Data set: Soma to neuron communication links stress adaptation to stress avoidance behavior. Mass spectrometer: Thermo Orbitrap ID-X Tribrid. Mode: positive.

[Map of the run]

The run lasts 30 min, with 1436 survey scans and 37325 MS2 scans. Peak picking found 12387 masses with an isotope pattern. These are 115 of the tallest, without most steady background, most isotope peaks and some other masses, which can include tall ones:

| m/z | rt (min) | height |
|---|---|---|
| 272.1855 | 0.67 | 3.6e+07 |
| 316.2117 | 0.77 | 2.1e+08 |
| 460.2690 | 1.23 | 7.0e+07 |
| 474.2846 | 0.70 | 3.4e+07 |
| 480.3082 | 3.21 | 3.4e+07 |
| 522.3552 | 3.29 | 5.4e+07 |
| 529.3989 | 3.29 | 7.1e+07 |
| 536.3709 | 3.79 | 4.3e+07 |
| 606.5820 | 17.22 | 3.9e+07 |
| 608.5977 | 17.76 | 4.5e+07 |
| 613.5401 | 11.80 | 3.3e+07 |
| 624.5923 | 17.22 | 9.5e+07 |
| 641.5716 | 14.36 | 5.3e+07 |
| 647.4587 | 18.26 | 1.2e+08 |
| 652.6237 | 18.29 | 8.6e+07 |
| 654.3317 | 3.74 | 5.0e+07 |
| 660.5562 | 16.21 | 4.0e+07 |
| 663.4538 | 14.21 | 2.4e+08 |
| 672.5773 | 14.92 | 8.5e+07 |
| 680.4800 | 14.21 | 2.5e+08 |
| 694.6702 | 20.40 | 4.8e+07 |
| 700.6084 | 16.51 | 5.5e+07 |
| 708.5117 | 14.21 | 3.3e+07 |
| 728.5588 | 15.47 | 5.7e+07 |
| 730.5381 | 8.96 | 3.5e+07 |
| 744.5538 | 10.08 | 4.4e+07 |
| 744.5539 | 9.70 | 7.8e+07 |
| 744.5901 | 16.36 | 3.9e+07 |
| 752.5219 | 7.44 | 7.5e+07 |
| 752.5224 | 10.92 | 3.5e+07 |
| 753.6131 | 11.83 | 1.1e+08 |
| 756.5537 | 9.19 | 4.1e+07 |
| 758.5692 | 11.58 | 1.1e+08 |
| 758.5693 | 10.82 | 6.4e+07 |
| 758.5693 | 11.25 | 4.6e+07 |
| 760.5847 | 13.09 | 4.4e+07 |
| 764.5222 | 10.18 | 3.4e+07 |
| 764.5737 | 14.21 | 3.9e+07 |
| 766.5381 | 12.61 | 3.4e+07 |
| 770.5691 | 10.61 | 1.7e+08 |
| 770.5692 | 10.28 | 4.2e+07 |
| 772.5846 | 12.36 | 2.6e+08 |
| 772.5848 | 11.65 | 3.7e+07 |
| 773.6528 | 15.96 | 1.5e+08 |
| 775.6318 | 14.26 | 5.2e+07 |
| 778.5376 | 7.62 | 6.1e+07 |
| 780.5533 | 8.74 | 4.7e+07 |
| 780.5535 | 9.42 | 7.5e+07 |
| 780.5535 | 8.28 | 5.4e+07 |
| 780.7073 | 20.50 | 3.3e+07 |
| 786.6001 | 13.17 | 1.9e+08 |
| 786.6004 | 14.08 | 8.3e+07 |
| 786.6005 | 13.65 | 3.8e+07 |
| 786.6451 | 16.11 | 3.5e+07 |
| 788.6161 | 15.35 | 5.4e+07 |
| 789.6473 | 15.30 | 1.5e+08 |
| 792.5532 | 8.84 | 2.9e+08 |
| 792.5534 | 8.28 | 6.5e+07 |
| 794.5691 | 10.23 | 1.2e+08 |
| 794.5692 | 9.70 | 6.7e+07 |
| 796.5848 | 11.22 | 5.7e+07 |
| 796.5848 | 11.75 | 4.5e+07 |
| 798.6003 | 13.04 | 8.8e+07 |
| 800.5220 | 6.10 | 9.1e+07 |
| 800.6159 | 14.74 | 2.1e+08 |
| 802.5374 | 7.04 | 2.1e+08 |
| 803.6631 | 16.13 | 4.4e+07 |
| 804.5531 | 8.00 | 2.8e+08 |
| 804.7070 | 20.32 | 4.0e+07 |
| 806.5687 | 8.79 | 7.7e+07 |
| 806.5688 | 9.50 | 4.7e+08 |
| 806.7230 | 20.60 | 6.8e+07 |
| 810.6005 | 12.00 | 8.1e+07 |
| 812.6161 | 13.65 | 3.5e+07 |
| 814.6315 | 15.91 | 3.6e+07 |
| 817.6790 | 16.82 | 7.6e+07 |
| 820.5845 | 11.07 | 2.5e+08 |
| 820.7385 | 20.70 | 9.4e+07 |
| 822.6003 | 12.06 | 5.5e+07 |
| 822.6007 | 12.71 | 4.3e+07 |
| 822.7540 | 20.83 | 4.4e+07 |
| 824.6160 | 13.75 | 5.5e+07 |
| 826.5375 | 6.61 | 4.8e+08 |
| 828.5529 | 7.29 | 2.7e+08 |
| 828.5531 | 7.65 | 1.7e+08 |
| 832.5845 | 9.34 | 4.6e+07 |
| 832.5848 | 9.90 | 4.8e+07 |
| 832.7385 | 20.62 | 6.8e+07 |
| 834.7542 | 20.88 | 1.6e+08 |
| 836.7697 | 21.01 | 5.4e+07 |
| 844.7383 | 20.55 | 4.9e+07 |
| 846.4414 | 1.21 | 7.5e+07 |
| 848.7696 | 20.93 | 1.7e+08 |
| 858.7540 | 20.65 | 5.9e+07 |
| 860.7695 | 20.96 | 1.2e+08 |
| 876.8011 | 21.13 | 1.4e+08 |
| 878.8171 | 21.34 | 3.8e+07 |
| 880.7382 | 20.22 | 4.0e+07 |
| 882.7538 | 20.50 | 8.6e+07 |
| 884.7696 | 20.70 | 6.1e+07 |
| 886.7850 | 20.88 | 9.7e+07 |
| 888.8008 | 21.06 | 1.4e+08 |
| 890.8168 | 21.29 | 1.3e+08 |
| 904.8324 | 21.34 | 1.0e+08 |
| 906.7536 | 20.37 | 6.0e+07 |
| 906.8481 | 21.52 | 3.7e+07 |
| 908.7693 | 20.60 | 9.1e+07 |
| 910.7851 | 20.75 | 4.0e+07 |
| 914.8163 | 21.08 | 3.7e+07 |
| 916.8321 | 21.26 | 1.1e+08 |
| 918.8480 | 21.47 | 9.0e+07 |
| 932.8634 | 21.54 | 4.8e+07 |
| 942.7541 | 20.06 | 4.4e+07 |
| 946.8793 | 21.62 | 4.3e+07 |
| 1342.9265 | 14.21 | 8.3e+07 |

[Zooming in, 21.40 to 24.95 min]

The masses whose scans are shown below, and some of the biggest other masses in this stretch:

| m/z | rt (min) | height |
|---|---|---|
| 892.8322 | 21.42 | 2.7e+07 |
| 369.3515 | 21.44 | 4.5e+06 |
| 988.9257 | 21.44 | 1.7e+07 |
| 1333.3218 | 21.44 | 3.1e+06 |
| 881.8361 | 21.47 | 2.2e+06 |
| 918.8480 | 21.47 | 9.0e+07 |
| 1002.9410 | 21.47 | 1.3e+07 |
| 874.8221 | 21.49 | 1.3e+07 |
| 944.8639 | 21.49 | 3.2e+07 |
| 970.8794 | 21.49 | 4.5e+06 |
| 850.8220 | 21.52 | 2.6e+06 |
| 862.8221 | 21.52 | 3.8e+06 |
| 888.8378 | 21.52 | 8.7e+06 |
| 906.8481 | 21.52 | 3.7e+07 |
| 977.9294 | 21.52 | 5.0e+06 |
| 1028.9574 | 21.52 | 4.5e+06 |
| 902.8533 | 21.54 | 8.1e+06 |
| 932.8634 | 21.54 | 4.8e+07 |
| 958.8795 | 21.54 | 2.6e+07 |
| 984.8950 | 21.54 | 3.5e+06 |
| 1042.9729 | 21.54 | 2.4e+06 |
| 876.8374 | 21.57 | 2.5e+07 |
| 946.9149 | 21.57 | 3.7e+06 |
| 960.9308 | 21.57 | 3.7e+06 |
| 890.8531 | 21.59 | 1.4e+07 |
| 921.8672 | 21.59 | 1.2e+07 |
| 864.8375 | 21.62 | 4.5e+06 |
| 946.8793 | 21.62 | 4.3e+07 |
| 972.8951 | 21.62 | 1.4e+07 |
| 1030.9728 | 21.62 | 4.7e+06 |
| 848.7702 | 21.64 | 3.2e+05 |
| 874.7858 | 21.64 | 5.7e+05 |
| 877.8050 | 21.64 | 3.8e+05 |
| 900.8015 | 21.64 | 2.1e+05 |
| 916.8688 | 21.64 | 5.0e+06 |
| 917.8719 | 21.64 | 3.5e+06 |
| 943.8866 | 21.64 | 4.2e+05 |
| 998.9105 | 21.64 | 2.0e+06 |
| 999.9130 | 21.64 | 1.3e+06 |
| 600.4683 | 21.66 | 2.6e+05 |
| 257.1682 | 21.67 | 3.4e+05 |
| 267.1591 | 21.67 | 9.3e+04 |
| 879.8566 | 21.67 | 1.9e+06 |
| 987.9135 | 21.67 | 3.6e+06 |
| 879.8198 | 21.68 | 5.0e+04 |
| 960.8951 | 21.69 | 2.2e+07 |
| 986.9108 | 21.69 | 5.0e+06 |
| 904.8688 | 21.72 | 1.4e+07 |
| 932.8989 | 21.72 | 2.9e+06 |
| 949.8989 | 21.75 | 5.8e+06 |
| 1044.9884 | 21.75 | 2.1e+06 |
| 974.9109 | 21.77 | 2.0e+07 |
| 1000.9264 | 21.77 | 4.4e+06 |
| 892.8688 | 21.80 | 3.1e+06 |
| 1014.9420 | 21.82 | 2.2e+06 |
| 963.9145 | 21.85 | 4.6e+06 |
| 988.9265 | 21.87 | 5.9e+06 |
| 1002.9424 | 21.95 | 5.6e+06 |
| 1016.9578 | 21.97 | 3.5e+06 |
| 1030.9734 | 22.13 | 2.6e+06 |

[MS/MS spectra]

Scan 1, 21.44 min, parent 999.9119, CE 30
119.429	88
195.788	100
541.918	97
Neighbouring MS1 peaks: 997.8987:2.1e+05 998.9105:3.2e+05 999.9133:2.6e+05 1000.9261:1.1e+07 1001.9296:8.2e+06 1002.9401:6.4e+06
Ion formula probably C64H120NO6+. The selected precursor is its M+1 isotope peak.

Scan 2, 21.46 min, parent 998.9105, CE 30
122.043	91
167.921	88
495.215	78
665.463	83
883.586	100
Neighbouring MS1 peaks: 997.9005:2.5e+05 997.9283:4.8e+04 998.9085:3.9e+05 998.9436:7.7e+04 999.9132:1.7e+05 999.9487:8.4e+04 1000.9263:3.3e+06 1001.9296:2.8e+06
Ion formula probably C64H120NO6+. A better scan would help confirm this. Some main peaks are unassigned, so the spectrum may be mixed.

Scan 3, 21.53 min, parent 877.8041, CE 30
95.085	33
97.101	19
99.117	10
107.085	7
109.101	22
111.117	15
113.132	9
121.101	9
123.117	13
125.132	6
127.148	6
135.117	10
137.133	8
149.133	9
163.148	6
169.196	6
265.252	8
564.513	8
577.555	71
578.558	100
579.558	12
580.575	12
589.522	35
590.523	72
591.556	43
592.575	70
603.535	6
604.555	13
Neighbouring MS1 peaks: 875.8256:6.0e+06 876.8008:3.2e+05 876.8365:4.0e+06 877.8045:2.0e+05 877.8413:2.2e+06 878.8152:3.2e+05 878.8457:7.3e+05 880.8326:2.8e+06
The ion is C55H106NO6+. The selected precursor is its M+1 isotope peak. The spectrum may be mixed.

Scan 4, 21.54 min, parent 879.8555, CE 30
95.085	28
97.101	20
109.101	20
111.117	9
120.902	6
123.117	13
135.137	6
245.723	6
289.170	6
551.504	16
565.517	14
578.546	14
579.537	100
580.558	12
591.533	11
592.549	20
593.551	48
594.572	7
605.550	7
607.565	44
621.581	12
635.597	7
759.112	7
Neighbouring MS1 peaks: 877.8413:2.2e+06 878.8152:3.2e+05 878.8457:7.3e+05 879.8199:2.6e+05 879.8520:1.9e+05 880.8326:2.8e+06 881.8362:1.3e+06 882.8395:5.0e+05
Ion formula probably C56H112NO5+. Estimated probability 0.87. Class: Glycerolipids. The selected precursor is its M+1 isotope peak. The spectrum may be mixed.

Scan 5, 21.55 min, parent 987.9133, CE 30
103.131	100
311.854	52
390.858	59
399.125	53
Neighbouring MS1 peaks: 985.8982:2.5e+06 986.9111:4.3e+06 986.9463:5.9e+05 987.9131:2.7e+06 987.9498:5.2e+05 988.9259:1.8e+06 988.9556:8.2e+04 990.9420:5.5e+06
Ion formula probably C63H120NO6+. The selected precursor is its M+1 isotope peak.

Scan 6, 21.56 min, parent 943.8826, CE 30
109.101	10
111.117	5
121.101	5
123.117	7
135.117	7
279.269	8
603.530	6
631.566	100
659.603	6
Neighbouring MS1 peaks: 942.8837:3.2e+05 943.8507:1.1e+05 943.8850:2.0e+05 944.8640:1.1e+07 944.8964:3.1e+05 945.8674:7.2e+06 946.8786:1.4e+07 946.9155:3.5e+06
Ion formula probably C60H115N2O5+. This ion alone may not settle the call. Estimated probability 0.66.
Peaks: m/z 109.101 C8H13+; m/z 111.117 C8H15+; m/z 121.101 C9H13+; m/z 123.117 C9H15+; m/z 135.117 C10H15+; m/z 631.566 C41H75O4+

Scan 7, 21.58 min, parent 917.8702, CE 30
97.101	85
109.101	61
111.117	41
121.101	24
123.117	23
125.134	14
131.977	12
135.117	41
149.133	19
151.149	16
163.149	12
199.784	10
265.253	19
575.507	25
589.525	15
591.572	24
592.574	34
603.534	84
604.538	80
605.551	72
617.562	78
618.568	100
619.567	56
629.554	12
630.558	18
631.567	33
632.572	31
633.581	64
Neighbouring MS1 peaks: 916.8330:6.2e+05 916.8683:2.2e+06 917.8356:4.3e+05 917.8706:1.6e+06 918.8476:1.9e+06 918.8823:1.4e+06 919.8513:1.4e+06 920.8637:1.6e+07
Ion formula probably C59H114NO5+. The selected precursor is its M+1 isotope peak. Estimated probability 0.78.

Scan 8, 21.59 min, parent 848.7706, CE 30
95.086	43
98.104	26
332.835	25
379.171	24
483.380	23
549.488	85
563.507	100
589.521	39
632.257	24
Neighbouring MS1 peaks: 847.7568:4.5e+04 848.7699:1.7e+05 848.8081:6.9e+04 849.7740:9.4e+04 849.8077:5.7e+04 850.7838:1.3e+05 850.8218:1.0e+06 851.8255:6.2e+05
The ion is C53H102NO6+. A better scan would help confirm this.

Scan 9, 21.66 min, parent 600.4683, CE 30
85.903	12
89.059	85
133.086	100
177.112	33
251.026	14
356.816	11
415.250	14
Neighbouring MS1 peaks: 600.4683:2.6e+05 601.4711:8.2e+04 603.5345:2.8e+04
Likely Polidocanol, CCCCCCCCCCCCOCCOCCOCCOCCOCCOCCOCCOCCOCCO or a close isomer (C30H62O10, [M+NH4]+). Estimated probability 0.84. Class: Organooxygen compounds.
Peaks: m/z 89.059 C4H9O2+; m/z 133.086 C6H13O3+; m/z 177.112 C8H17O4+

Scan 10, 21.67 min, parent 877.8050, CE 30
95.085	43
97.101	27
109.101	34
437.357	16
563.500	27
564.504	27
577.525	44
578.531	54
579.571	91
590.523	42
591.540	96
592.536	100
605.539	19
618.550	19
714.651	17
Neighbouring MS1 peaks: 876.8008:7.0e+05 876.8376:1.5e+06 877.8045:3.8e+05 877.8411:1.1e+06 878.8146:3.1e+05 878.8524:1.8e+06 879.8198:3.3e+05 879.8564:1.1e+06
The ion is C55H106NO6+. The selected precursor is its M+1 isotope peak. The spectrum may be mixed.

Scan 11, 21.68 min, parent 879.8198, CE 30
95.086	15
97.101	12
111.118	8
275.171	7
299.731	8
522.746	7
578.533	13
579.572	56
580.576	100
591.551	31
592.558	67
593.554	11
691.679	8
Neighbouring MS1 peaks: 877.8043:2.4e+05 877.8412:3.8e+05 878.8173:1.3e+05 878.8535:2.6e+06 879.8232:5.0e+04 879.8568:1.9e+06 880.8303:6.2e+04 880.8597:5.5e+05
Ion formula probably C55H108NO6+. The selected precursor is its M+1 isotope peak. The spectrum may be mixed.

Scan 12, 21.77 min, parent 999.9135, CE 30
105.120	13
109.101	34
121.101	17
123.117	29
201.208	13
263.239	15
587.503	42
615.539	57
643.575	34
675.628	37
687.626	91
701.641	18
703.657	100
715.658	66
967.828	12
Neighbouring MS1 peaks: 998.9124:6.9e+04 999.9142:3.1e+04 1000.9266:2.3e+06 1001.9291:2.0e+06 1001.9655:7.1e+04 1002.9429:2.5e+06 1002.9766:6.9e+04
The ion is C64H120NO6+. Estimated probability 0.93. Class: Glycerolipids. The selected precursor is its M+1 isotope peak.

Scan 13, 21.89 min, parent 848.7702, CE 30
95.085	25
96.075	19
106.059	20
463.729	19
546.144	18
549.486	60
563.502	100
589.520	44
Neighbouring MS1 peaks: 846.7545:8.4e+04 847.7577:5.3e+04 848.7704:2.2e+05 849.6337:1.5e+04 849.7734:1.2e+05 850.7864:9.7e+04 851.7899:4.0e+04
[M+NH4]+ of TG 50:2, C53H98O6 (rule-based lipid annotation).
Peaks: m/z 95.085 C7H11+; m/z 549.486 C35H65O4+; m/z 563.502 C36H67O4+

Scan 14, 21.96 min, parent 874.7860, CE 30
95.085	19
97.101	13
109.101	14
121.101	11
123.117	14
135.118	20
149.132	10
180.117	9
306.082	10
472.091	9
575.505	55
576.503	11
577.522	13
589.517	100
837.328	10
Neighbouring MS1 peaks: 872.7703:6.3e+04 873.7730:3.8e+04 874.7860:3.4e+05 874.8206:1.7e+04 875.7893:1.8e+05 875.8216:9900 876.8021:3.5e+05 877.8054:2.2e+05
Lipid: TG 52:3 (C55H100O6, [M+NH4]+).
Peaks: m/z 95.085 C7H11+; m/z 97.101 C7H13+; m/z 109.101 C8H13+; m/z 121.101 C9H13+; m/z 123.117 C9H15+; m/z 135.118 C10H15+; m/z 149.132 C11H17+; m/z 589.517 C38H69O4+

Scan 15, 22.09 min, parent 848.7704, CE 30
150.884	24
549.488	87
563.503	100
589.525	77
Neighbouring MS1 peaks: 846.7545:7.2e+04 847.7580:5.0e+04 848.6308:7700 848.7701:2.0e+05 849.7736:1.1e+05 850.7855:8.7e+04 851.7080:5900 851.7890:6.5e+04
Ion formula probably C53H102NO6+.
Peaks: m/z 549.488 C35H65O4+; m/z 563.503 C36H67O4+

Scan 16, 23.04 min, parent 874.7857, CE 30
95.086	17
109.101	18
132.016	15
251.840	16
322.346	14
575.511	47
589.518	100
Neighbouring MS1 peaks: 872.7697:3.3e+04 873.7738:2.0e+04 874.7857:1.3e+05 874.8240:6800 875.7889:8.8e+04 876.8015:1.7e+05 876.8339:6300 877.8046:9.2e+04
The ion is C55H104NO6+. Estimated probability 0.99. Class: Glycerolipids.
Peaks: m/z 95.086 C7H11+; m/z 109.101 C8H13+; m/z 322.346 C22H44N+; m/z 589.518 C38H69O4+

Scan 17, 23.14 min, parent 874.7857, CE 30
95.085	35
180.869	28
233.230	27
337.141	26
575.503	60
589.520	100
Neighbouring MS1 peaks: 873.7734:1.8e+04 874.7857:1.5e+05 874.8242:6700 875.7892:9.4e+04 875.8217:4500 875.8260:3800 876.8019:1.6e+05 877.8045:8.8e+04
[M+NH4]+ of TG 52:3, C55H100O6 (rule-based lipid annotation).
Peaks: m/z 95.085 C7H11+; m/z 575.503 C37H67O4+

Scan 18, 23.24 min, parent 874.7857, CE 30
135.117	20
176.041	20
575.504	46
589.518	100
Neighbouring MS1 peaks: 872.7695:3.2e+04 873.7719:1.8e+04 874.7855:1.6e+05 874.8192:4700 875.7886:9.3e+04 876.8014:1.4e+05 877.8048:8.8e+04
Ion formula probably C55H104NO6+.
Peaks: m/z 135.117 C10H15+; m/z 575.504 C37H67O4+; m/z 589.518 C38H69O4+

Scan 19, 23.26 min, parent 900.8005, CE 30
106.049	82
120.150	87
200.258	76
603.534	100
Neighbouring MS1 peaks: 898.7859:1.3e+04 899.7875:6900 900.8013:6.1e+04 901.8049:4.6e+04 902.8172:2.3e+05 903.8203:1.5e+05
The ion is C57H106NO6+. Estimated probability 0.96. Class: Glycerolipids.
Peaks: m/z 603.534 C39H71O4+

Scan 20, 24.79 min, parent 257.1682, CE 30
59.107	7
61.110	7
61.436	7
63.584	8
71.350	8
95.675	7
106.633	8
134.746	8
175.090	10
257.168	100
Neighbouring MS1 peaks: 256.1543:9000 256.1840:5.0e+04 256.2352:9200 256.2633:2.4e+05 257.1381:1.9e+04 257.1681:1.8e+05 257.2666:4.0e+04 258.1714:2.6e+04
Ion formula probably C13H25N2OS+. A better scan would help confirm this.

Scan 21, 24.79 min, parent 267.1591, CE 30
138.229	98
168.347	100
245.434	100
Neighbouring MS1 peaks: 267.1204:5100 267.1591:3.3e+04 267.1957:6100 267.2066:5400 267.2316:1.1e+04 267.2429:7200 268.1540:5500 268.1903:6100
Ion formula probably C15H23O4+. A better scan would help confirm this. Some main peaks are unassigned, so the spectrum may be mixed. The spectrum may be mixed.

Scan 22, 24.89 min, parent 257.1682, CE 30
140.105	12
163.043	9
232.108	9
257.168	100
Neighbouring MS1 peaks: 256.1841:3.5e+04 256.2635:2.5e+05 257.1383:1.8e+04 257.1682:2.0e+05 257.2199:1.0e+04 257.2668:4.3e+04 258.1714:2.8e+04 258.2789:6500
Ion formula probably C13H25N2OS+. A better scan would help confirm this.

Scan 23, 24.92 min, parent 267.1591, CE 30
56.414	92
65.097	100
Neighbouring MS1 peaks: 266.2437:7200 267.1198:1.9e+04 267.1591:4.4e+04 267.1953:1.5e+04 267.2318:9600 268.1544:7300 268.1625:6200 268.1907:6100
Ion formula probably C15H23O4+. A better scan would help confirm this. Some main peaks are unassigned, so the spectrum may be mixed. The spectrum may be mixed.

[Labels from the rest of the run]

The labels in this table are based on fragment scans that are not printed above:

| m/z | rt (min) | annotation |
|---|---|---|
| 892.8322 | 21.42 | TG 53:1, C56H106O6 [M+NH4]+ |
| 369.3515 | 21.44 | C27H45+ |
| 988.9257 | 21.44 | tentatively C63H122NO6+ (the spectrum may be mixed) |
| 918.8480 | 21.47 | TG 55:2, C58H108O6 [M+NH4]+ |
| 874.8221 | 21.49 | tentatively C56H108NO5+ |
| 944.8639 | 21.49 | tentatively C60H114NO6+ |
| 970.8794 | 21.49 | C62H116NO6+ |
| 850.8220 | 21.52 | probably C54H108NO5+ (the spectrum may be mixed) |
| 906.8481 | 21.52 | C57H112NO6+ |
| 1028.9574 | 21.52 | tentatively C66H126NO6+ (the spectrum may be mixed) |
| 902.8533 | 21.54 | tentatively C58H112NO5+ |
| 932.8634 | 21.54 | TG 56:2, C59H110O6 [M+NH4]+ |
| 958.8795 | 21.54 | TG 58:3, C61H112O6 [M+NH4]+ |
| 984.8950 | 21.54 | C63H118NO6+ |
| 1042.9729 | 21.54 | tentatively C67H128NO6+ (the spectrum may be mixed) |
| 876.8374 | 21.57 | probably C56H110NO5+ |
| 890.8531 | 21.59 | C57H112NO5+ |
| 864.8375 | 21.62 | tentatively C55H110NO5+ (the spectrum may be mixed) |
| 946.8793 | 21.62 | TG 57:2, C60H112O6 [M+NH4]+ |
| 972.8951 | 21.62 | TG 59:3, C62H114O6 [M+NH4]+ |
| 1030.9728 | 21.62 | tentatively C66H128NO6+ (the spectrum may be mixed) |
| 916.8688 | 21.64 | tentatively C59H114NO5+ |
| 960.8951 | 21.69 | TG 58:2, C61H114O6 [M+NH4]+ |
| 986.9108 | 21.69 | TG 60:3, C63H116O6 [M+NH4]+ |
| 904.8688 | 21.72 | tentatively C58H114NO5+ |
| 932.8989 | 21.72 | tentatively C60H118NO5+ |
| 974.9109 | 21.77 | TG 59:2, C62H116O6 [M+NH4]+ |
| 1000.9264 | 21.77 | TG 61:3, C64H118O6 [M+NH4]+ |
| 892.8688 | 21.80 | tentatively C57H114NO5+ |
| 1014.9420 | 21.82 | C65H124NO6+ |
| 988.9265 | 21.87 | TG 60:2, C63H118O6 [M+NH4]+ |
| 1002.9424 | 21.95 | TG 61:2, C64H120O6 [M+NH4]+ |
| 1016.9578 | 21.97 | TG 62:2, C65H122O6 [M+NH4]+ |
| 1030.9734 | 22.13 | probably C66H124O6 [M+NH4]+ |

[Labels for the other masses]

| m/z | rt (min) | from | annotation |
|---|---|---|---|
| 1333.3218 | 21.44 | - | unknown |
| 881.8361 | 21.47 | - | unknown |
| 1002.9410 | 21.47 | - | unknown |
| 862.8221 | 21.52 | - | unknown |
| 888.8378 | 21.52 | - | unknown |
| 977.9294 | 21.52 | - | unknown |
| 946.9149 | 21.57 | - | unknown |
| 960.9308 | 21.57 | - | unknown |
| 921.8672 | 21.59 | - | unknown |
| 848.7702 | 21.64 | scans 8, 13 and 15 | TG 50:2, C53H98O6 [M+NH4]+ |
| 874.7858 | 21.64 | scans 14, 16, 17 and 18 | TG 52:3, C55H100O6 [M+NH4]+ |
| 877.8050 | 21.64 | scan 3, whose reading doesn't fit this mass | unknown |
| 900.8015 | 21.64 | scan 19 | C57H106NO6+ |
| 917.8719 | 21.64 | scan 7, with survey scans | probably an isotope peak of 916.8688 |
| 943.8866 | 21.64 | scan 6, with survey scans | probably an isotope peak of 942.8843, and not the ion that its scan alone suggests |
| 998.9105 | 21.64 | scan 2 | tentatively C64H120NO6+ (the spectrum may be mixed) |
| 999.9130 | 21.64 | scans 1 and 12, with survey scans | probably an isotope peak of 998.9105 |
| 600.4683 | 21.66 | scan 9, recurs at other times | likely Polidocanol or an isomer, C30H62O10 [M+NH4]+, usually a lab contaminant (perhaps background, or a peak's tail) |
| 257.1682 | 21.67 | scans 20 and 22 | tentatively C13H25N2OS+ |
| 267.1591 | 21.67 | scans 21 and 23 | tentatively C15H23O4+ (the spectrum may be mixed) |
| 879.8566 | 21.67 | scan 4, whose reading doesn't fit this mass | unknown |
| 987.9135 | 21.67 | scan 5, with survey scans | probably an isotope peak of 986.9108 |
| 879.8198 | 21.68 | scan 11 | perhaps an isotope peak of C55H108NO6+ |
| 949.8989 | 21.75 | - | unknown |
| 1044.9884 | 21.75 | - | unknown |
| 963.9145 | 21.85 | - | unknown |